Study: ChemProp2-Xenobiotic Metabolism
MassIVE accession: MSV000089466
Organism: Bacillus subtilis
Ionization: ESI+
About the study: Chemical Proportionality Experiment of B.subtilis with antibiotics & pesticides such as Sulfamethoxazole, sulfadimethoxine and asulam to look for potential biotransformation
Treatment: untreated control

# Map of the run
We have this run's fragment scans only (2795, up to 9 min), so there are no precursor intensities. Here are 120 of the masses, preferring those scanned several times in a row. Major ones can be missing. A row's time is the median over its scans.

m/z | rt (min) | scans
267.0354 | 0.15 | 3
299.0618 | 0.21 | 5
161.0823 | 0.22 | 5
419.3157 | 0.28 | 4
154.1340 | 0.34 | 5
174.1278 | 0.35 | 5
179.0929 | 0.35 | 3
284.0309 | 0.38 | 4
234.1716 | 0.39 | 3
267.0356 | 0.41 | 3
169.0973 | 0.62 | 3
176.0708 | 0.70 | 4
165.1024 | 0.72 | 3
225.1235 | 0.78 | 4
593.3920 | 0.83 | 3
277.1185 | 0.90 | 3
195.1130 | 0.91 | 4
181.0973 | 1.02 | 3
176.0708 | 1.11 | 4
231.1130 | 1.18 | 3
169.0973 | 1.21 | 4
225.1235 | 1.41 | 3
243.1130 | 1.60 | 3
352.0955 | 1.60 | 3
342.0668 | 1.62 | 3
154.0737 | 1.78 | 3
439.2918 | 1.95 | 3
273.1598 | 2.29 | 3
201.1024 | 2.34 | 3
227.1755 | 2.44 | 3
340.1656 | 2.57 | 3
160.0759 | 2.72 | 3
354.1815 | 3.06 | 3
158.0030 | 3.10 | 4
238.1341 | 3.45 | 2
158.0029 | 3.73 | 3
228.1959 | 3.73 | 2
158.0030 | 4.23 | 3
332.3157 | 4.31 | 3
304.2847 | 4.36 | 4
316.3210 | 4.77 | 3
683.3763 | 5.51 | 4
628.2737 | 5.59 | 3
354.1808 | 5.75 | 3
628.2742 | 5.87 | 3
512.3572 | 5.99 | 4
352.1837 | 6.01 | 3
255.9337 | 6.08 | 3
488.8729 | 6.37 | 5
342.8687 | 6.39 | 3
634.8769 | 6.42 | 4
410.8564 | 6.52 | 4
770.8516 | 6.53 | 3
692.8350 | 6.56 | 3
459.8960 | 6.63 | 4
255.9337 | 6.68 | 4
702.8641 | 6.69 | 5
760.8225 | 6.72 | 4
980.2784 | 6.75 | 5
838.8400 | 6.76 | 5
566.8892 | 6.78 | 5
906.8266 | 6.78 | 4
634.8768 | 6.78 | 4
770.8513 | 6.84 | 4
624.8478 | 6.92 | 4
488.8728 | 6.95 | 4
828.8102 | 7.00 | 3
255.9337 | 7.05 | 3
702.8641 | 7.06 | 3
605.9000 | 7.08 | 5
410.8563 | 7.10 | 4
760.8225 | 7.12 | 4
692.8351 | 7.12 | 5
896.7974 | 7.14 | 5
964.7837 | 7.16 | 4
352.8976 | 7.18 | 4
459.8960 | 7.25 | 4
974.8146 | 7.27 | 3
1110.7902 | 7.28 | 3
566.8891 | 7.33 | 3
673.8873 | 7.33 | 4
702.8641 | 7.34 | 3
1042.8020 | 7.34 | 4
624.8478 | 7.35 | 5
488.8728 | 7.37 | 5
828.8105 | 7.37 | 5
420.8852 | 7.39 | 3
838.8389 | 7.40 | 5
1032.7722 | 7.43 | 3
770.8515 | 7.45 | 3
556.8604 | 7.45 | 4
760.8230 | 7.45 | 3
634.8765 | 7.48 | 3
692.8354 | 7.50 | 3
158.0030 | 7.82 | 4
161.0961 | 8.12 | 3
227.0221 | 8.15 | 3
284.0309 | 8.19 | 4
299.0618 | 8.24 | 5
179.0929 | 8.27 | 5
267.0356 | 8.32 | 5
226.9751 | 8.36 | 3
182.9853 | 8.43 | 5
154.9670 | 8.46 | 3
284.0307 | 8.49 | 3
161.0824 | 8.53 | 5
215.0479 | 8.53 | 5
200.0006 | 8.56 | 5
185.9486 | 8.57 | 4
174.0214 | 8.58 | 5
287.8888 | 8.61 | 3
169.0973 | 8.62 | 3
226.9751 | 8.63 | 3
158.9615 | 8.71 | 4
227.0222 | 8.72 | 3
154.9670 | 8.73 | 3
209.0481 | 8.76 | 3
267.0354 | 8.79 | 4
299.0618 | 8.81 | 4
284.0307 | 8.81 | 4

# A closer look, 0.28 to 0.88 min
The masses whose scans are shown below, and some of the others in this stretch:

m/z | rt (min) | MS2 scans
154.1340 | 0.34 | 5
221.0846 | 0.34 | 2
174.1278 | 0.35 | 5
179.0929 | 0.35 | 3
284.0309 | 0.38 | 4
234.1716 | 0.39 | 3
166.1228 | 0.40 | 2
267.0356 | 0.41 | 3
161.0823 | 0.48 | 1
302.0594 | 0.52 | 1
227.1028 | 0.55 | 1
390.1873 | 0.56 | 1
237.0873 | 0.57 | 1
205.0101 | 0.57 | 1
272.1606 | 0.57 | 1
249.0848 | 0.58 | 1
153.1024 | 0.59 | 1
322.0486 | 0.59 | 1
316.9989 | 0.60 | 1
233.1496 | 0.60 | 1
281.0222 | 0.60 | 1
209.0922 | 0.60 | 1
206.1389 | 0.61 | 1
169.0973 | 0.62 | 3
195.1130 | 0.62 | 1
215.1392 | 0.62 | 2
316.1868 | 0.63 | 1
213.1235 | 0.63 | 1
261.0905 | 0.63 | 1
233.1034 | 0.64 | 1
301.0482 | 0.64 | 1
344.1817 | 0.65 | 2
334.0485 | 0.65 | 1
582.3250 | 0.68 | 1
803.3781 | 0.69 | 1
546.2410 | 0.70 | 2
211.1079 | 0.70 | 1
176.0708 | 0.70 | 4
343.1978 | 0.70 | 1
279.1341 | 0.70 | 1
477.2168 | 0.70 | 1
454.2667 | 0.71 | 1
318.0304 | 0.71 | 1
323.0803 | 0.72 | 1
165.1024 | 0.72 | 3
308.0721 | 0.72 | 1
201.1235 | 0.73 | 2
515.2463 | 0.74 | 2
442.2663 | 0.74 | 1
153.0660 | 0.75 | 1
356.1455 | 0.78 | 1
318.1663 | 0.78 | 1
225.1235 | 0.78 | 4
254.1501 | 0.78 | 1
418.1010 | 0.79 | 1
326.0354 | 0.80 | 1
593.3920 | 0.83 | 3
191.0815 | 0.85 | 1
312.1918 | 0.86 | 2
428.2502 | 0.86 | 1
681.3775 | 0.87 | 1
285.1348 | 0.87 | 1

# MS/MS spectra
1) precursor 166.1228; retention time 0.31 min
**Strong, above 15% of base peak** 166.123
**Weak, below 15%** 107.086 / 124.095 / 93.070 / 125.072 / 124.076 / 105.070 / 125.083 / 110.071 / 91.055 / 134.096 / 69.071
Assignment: The ion is C10H16NO+.
Annotated peaks:
- 166.123 C10H16NO+ (precursor)
- 134.096 C9H12N+
- 124.076 C7H10NO+
- 107.086 C8H11+
- 105.070 C8H9+
- 93.070 C7H9+
- 91.055 C7H7+
- 69.071 C5H9+

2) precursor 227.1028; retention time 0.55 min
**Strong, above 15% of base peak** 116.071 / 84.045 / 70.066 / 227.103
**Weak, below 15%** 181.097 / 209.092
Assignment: PyroGlu-Pro, C10H14N2O4, [M+H]+, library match (level 2). SMILES O=C1CCC(C(=O)N2CCCC2C(=O)O)N1.
Annotated peaks:
- 227.103 C10H15N2O4+ (precursor)
- 209.092 C10H13N2O3+
- 181.097 C9H13N2O2+
- 116.071 C5H10NO2+
- 84.045 C4H6NO+ from *C1CCC(=O)N1
- 70.066 C4H8N+ pyrrolinium (proline/pyrrolidine immonium)

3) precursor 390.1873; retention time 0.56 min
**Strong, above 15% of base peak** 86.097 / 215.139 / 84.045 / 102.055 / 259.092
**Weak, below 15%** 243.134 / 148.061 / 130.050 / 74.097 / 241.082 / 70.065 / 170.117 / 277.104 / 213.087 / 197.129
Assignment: Tentatively Leu-Glu-Glu, CC(C)CC(N)C(=O)NC(CCC(=O)O)C(=O)NC(CCC(=O)O)C(=O)O or a related isomer (C16H27N3O8, [M+H]+).
Annotated peaks:
- 259.092 C10H15N2O6+
- 243.134 C11H19N2O4+
- 241.082 C10H13N2O5+
- 215.139 C10H19N2O3+
- 148.061 C5H10NO4+
- 130.050 C5H8NO3+
- 102.055 C4H8NO2+
- 86.097 C5H12N+
- 84.045 C4H6NO+
- 74.097 C4H12N+
Chance of each structure for C16H27N3O8 [M+H]+:
- Leu-Glu-Glu, CC(C)CC(N)C(=O)NC(CCC(=O)O)C(=O)NC(CCC(=O)O)C(=O)O: 40%
- Ile-Glu-Glu, CCC(C)C(N)C(=O)NC(CCC(=O)O)C(=O)NC(CCC(=O)O)C(=O)O: 6%
- none of these: 54%

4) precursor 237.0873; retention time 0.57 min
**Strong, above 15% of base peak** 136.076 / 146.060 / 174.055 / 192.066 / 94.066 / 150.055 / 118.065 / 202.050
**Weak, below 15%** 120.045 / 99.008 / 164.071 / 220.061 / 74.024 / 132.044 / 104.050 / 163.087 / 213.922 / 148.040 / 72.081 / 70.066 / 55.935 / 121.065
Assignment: C11H12N2O4, seen as [M+H]+. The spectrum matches Formylkynurenine, NC(CC(=O)c1ccccc1NC=O)C(=O)O (MSI level 2).
Annotated peaks:
- 220.061 C11H10NO4+
- 202.050 C11H8NO3+
- 192.066 C10H10NO3+
- 174.055 C10H8NO2+
- 164.071 C9H10NO2+ from *CC(=O)c1ccccc1NC=O
- 163.087 C9H11N2O+
- 150.055 C8H8NO2+ from *C(=O)c1ccccc1NC=O
- 148.040 C8H6NO2+ from *C(=O)c1ccccc1NC=O
- 146.060 C9H8NO+
- 136.076 C8H10NO+
- 132.044 C8H6NO+
- 120.045 C7H6NO+ from *c1ccccc1NC=O
- 118.065 C8H8N+
- 104.050 C7H6N+
- 99.008 C4H3O3+
- 94.066 C6H8N+
- 74.024 C2H4NO2+
- 70.066 C4H8N+

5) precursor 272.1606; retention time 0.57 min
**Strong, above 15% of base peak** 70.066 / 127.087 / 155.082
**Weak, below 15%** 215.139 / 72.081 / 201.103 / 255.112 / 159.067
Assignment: Tentatively Gly-Pro-Val, CC(C)C(NC(=O)C1CCCN1C(=O)CN)C(=O)O or a related isomer (C12H21N3O4, [M+H]+).
Annotated peaks:
- 215.139 C10H19N2O3+
- 155.082 C7H11N2O2+
- 127.087 C6H11N2O+
- 70.066 C4H8N+

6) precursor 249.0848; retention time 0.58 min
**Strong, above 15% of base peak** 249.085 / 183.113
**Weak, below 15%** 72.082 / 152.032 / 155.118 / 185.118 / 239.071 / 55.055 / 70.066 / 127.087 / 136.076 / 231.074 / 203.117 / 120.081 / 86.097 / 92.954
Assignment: Comes out with scan 2, and the two masses fit one molecule, C10H14N2O4, as [M+H]+ there and [M+Na]+ here. So this ion is probably C10H14N2NaO4+.

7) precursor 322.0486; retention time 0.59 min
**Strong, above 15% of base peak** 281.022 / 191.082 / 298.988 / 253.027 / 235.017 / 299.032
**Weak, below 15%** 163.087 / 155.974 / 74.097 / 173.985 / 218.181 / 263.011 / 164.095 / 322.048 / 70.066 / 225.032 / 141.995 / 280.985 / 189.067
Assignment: Likely iron adduct ion: FeC12H16N3O4+.

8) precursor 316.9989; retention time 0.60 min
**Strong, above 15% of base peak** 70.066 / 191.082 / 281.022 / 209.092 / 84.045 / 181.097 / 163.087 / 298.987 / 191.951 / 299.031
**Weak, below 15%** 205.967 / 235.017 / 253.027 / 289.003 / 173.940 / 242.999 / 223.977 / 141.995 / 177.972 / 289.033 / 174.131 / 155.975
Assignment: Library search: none. No confident formula. Precursor loses H2O to 298.987, HCl to 281.022. Small ions: 84.045 C4H6NO+. Often a marker: 84.045 (glutamate or glutamine fragment); isomers are possible.

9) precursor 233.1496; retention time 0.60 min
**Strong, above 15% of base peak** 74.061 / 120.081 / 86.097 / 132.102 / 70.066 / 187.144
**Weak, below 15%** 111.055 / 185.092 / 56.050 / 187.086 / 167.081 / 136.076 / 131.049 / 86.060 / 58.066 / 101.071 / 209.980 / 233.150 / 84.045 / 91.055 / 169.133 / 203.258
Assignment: Ion C10H21N2O4+, likely [M+H]+ of C10H20N2O4; structure open.
Annotated peaks:
- 233.150 C10H21N2O4+ (precursor)
- 187.144 C9H19N2O2+
- 185.092 C8H13N2O3+
- 167.081 C8H11N2O2+
- 136.076 C8H10NO+
- 132.102 C6H14NO2+
- 120.081 C8H10N+
- 111.055 C5H7N2O+
- 101.071 C4H9N2O+
- 86.097 C5H12N+
- 86.060 C4H8NO+
- 74.061 C3H8NO+
- 70.066 C4H8N+
- 58.066 C3H8N+
- 56.050 C3H6N+

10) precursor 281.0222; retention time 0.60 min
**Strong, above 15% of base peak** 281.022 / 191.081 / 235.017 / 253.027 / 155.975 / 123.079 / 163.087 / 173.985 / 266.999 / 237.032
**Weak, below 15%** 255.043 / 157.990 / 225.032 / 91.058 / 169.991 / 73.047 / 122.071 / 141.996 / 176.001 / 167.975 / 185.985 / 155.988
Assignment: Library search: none. No confident formula. Precursor loses CO to 253.027, CO2 to 237.032, CH2O2 to 235.017.

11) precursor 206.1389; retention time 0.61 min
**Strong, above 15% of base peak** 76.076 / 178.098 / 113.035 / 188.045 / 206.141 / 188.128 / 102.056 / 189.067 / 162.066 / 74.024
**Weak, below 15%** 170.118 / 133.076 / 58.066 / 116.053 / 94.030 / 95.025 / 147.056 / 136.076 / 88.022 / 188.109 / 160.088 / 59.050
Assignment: Tentatively Dexpanthenol, CC(C)(CO)C(O)C(=O)NCCCO (C9H19NO4, [M+H]+).

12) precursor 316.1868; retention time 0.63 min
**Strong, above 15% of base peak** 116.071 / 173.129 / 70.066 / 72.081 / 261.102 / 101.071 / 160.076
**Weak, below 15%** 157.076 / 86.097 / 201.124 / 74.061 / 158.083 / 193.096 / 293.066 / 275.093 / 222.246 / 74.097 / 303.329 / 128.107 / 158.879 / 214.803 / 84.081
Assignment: Tentatively Thr-Val-Pro, CC(C)C(NC(=O)C(N)C(C)O)C(=O)N1CCCC1C(=O)O or a related isomer (C14H25N3O5, [M+H]+).
Annotated peaks:
- 201.124 C9H17N2O3+
- 173.129 C8H17N2O2+
- 160.076 C10H10NO+
- 158.083 C10H10N2+•
- 157.076 C10H9N2+
- 128.107 C7H14NO+
- 116.071 C5H10NO2+
- 101.071 C4H9N2O+
- 86.097 C5H12N+
- 84.081 C5H10N+
- 74.097 C4H12N+
- 74.061 C3H8NO+
- 72.081 C4H10N+
- 70.066 C4H8N+
Chance of each structure for C14H25N3O5 [M+H]+:
- Thr-Val-Pro, CC(C)C(NC(=O)C(N)C(C)O)C(=O)N1CCCC1C(=O)O: 23%
- Val-Thr-Pro, CC(C)C(N)C(=O)NC(C(=O)N1CCCC1C(=O)O)C(C)O: 9%
- none of these: 68%

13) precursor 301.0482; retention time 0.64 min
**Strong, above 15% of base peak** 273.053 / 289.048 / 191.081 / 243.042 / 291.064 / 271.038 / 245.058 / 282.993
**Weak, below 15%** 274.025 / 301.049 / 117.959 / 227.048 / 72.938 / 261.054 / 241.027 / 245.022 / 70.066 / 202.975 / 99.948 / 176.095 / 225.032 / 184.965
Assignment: Likely iron adduct ion: FeC10H17N2O5+.

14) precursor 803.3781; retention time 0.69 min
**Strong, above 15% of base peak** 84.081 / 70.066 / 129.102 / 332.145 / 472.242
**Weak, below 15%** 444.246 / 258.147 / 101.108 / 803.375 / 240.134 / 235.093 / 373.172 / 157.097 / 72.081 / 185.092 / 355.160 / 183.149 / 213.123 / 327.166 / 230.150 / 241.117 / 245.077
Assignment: Ion C33H55N8O15+, likely [M+H]+ of C33H54N8O15; structure open.
Annotated peaks:
- 803.375 C33H55N8O15+ (precursor)
- 472.242 C20H34N5O8+
- 355.160 C14H27O10+
- 332.145 C13H22N3O7+
- 327.166 C13H27O9+
- 258.147 C12H16N7+
- 185.092 C8H13N2O3+
- 183.149 C10H19N2O+
- 157.097 C7H13N2O2+
- 129.102 C6H13N2O+
- 101.108 C5H13N2+
- 84.081 C5H10N+
- 72.081 C4H10N+
- 70.066 C4H8N+
Chance of each structure for C33H54N8O15 [M+H]+:
- CC(C)C(NC(=O)C(CC(=O)O)NC(=O)C(CCC(=O)O)NC(=O)C(N)CCCCN)C(=O)N1CCCC1C(=O)NC(CO)C(=O)NC(CCC(=O)O)C(=O)O (in silico): 20%
- none of these: 80%

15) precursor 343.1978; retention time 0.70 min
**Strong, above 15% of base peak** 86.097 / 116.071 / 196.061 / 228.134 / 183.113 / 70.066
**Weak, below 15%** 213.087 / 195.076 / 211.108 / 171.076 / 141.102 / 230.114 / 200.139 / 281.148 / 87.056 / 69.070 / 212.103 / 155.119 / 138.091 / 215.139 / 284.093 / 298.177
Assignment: Tentatively Leu-Asn-Pro, CC(C)CC(N)C(=O)NC(CC(N)=O)C(=O)N1CCCC1C(=O)O or a related isomer (C15H26N4O5, [M+H]+).
Annotated peaks:
- 230.114 C9H16N3O4+
- 228.134 C10H18N3O3+
- 213.087 C9H13N2O4+
- 211.108 C10H15N2O3+
- 200.139 C9H18N3O2+
- 196.061 C9H10NO4+
- 195.076 C9H11N2O3+
- 183.113 C9H15N2O2+
- 171.076 C7H11N2O3+
- 141.102 C7H13N2O+
- 116.071 C5H10NO2+
- 86.097 C5H12N+
- 70.066 C4H8N+

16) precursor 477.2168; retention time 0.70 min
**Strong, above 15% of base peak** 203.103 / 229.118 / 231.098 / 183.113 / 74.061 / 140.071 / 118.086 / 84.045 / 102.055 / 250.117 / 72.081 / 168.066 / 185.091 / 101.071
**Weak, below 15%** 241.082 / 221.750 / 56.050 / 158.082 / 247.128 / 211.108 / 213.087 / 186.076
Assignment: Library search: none. Candidate ion formulas, none certain: C17H34N4NaO10+ 0.08. Small ions: 168.066 C8H10NO3+, 158.082 C7H12NO3+, 140.071 C7H10NO2+, 118.086 C5H12NO2+, 102.055 C4H8NO2+, 101.071 C4H9N2O+, 84.045 C4H6NO+. Often a marker: 84.045 (glutamate or glutamine fragment); isomers are possible.

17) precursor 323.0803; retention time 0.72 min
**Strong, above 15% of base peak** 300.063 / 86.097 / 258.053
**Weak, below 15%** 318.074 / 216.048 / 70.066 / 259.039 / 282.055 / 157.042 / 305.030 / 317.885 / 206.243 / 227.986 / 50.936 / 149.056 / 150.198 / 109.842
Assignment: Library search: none. No confident formula. Small ions: 86.097 C5H12N+, 70.066 C4H8N+. Often a marker: 86.097 (leucine or isoleucine immonium); isomers are possible.

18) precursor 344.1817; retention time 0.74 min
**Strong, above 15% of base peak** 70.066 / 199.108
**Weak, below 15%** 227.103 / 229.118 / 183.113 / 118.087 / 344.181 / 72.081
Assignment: [M+H]+ of C15H25N3O6; probably Pro-Glu-Val, CC(C)C(NC(=O)C(CCC(=O)O)NC(=O)C1CCCN1)C(=O)O or a near isomer.
Annotated peaks:
- 344.181 C15H26N3O6+ (precursor)
- 229.118 C10H17N2O4+
- 227.103 C10H15N2O4+
- 199.108 C9H15N2O3+
- 183.113 C9H15N2O2+
- 70.066 C4H8N+

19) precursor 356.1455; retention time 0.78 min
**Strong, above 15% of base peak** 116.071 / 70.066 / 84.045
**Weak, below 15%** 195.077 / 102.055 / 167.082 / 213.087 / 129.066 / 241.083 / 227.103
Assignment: Ion C15H22N3O7+, likely [M+H]+ of C15H21N3O7; structure open.
Annotated peaks:
- 213.087 C9H13N2O4+
- 195.077 C9H11N2O3+
- 167.082 C8H11N2O2+
- 116.071 C5H10NO2+
- 102.055 C4H8NO2+
- 84.045 C4H6NO+
- 70.066 C4H8N+
Chance of each structure:
- Glu-Glu-Pro, NC(CCC(=O)O)C(=O)NC(CCC(=O)O)C(=O)N1CCCC1C(=O)O as [M+H-H2O]+: 18%
- O=C(O)CCC(NC(=O)C1CCC(=O)N1)C(=O)N1CCCC1C(=O)O as [M+H]+ (in silico): 13%
- none of these: 69%

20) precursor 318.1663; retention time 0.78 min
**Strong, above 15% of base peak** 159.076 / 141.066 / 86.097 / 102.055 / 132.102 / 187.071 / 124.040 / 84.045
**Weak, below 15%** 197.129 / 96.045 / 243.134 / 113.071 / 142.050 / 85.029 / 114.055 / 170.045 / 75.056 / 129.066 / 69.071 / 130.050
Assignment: Tentatively Gly-Glu-Leu, CC(C)CC(NC(=O)C(CCC(=O)O)NC(=O)CN)C(=O)O or a related isomer (C13H23N3O6, [M+H]+). Class: Carboxylic acids and derivatives.
Annotated peaks:
- 243.134 C11H19N2O4+
- 197.129 C10H17N2O2+
- 187.071 C7H11N2O4+
- 159.076 C6H11N2O3+
- 142.050 C6H8NO3+
- 141.066 C6H9N2O2+
- 132.102 C6H14NO2+
- 124.040 C6H6NO2+
- 113.071 C5H9N2O+
- 102.055 C4H8NO2+
- 96.045 C5H6NO+
- 86.097 C5H12N+
- 84.045 C4H6NO+
Chance of each structure for C13H23N3O6 [M+H]+:
- Gly-Glu-Leu, CC(C)CC(NC(=O)C(CCC(=O)O)NC(=O)CN)C(=O)O: 33%
- Gly-Glu-Ile, CCC(C)C(NC(=O)C(CCC(=O)O)NC(=O)CN)C(=O)O: 9%
- none of these: 58%

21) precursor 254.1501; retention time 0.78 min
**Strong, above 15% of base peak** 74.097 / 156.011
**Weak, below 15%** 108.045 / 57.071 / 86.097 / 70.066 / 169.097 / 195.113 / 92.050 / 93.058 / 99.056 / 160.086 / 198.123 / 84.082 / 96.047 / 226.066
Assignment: Best ion formula, uncertain: C12H20N3O3+. Another ion of the same compound would help confirm this.
Annotated peaks:
- 195.113 C10H15N2O2+
- 169.097 C8H13N2O2+
- 108.045 C6H6NO+
- 99.056 C4H7N2O+
- 92.050 C6H6N+
- 86.097 C5H12N+
- 74.097 C4H12N+
- 70.066 C4H8N+
- 57.071 C4H9+

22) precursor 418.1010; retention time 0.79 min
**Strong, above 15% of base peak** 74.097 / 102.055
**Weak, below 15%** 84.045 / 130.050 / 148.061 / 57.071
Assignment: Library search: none. No confident formula. Small ions: 148.061 C5H10NO4+, 130.050 C5H8NO3+, 102.055 C4H8NO2+, 84.045 C4H6NO+.

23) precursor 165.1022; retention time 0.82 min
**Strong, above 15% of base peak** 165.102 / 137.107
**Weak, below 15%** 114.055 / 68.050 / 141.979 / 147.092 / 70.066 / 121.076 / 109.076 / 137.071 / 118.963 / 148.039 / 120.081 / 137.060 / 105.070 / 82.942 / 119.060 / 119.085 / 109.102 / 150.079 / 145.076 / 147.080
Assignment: The ion is C9H13N2O+.
Annotated peaks:
- 165.102 C9H13N2O+ (precursor)
- 147.092 C9H11N2+
- 137.107 C8H13N2+
- 137.071 C7H9N2O+
- 121.076 C7H9N2+
- 120.081 C8H10N+
- 119.060 C7H7N2+
- 109.102 C8H13+
- 109.076 C6H9N2+
- 105.070 C8H9+
- 70.066 C4H8N+
- 68.050 C4H6N+

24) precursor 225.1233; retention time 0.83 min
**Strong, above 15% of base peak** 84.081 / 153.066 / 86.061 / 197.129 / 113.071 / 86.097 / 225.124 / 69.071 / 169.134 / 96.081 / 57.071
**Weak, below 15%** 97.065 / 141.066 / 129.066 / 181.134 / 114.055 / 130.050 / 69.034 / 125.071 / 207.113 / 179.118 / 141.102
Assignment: The ion is C11H17N2O3+.
Annotated peaks:
- 225.124 C11H17N2O3+ (precursor)
- 207.113 C11H15N2O2+
- 197.129 C10H17N2O2+
- 181.134 C10H17N2O+
- 179.118 C10H15N2O+
- 169.134 C9H17N2O+
- 153.066 C7H9N2O2+
- 141.102 C7H13N2O+
- 141.066 C6H9N2O2+
- 130.050 C5H8NO3+
- 129.066 C5H9N2O2+
- 125.071 C6H9N2O+
- 114.055 C5H8NO2+
- 113.071 C5H9N2O+
- 97.065 C6H9O+
- 96.081 C6H10N+
- 86.097 C5H12N+
- 86.061 C4H8NO+
- 84.081 C5H10N+
- 69.071 C5H9+
- 69.034 C4H5O+
- 57.071 C4H9+

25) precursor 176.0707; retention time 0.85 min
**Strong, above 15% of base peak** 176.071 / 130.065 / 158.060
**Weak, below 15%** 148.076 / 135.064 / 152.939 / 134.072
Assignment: Ion C10H10NO2+, likely [M+H]+ of C10H9NO2; structure open.
Annotated peaks:
- 176.071 C10H10NO2+ (precursor)
- 158.060 C10H8NO+
- 148.076 C9H10NO+
- 130.065 C9H8N+

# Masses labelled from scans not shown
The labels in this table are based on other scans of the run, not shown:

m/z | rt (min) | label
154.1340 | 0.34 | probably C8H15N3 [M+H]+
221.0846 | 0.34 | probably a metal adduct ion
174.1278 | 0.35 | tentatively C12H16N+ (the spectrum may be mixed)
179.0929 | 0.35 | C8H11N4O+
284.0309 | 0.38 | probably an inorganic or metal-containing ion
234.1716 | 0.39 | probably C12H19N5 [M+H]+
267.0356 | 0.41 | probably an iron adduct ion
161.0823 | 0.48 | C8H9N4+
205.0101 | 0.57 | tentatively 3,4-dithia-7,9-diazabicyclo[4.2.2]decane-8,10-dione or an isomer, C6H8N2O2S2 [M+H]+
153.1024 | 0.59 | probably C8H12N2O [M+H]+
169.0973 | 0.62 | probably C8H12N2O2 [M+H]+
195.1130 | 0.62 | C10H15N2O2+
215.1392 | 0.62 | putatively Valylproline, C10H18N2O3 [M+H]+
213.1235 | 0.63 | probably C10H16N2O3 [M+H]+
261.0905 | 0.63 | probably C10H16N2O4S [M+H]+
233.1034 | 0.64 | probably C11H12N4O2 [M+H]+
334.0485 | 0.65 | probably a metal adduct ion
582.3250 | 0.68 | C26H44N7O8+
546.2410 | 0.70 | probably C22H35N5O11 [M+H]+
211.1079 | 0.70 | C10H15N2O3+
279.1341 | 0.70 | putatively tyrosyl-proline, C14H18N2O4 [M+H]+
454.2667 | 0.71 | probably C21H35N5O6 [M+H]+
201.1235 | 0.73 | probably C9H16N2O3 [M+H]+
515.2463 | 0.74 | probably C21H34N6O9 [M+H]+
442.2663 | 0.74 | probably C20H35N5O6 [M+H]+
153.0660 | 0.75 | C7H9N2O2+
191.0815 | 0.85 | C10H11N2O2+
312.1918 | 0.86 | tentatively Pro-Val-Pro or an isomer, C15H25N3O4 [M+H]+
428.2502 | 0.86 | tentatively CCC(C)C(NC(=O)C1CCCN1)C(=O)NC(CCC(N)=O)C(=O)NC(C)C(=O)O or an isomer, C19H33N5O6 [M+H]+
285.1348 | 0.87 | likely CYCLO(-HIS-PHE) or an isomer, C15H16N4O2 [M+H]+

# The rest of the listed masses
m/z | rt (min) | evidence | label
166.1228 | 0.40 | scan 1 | C10H16NO+
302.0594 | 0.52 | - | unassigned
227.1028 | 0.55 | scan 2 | putatively PyroGlu-Pro, C10H14N2O4 [M+H]+
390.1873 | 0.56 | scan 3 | tentatively Leu-Glu-Glu or an isomer, C16H27N3O8 [M+H]+
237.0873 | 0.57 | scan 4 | putatively Formylkynurenine, C11H12N2O4 [M+H]+
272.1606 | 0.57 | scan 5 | tentatively Gly-Pro-Val or an isomer, C12H21N3O4 [M+H]+
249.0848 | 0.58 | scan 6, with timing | probably [M+Na]+ of the molecule that gives 227.1028 (putatively PyroGlu-Pro)
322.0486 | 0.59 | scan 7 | probably an iron adduct ion
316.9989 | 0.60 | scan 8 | unassigned
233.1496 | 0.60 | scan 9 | probably C10H20N2O4 [M+H]+
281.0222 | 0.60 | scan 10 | unassigned
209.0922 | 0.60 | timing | probably [M+H-H2O]+ of the molecule that gives 227.1028 (putatively PyroGlu-Pro)
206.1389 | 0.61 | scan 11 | tentatively Dexpanthenol, C9H19NO4 [M+H]+
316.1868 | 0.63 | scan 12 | tentatively Thr-Val-Pro or an isomer, C14H25N3O5 [M+H]+
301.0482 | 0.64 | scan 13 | probably an iron adduct ion
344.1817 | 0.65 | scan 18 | likely Pro-Glu-Val or an isomer, C15H25N3O6 [M+H]+
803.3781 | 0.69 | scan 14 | probably C33H54N8O15 [M+H]+
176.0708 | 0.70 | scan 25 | probably C10H9NO2 [M+H]+
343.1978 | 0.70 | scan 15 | tentatively Leu-Asn-Pro or an isomer, C15H26N4O5 [M+H]+
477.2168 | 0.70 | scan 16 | unassigned
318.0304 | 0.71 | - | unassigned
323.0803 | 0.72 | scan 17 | unassigned
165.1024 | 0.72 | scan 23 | C9H13N2O+
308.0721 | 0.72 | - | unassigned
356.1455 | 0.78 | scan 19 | probably C15H21N3O7 [M+H]+
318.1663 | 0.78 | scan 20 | tentatively Gly-Glu-Leu or an isomer, C13H23N3O6 [M+H]+
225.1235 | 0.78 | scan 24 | C11H17N2O3+
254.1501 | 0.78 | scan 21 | tentatively C12H20N3O3+
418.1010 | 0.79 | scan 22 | unassigned
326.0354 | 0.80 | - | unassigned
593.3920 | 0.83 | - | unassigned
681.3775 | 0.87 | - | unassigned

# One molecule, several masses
- At 0.55 min, 3 masses probably come from one molecule, putatively PyroGlu-Pro (C10H14N2O4): 227.1028 [M+H]+, 249.0848 [M+Na]+ and 209.0922 [M+H-H2O]+.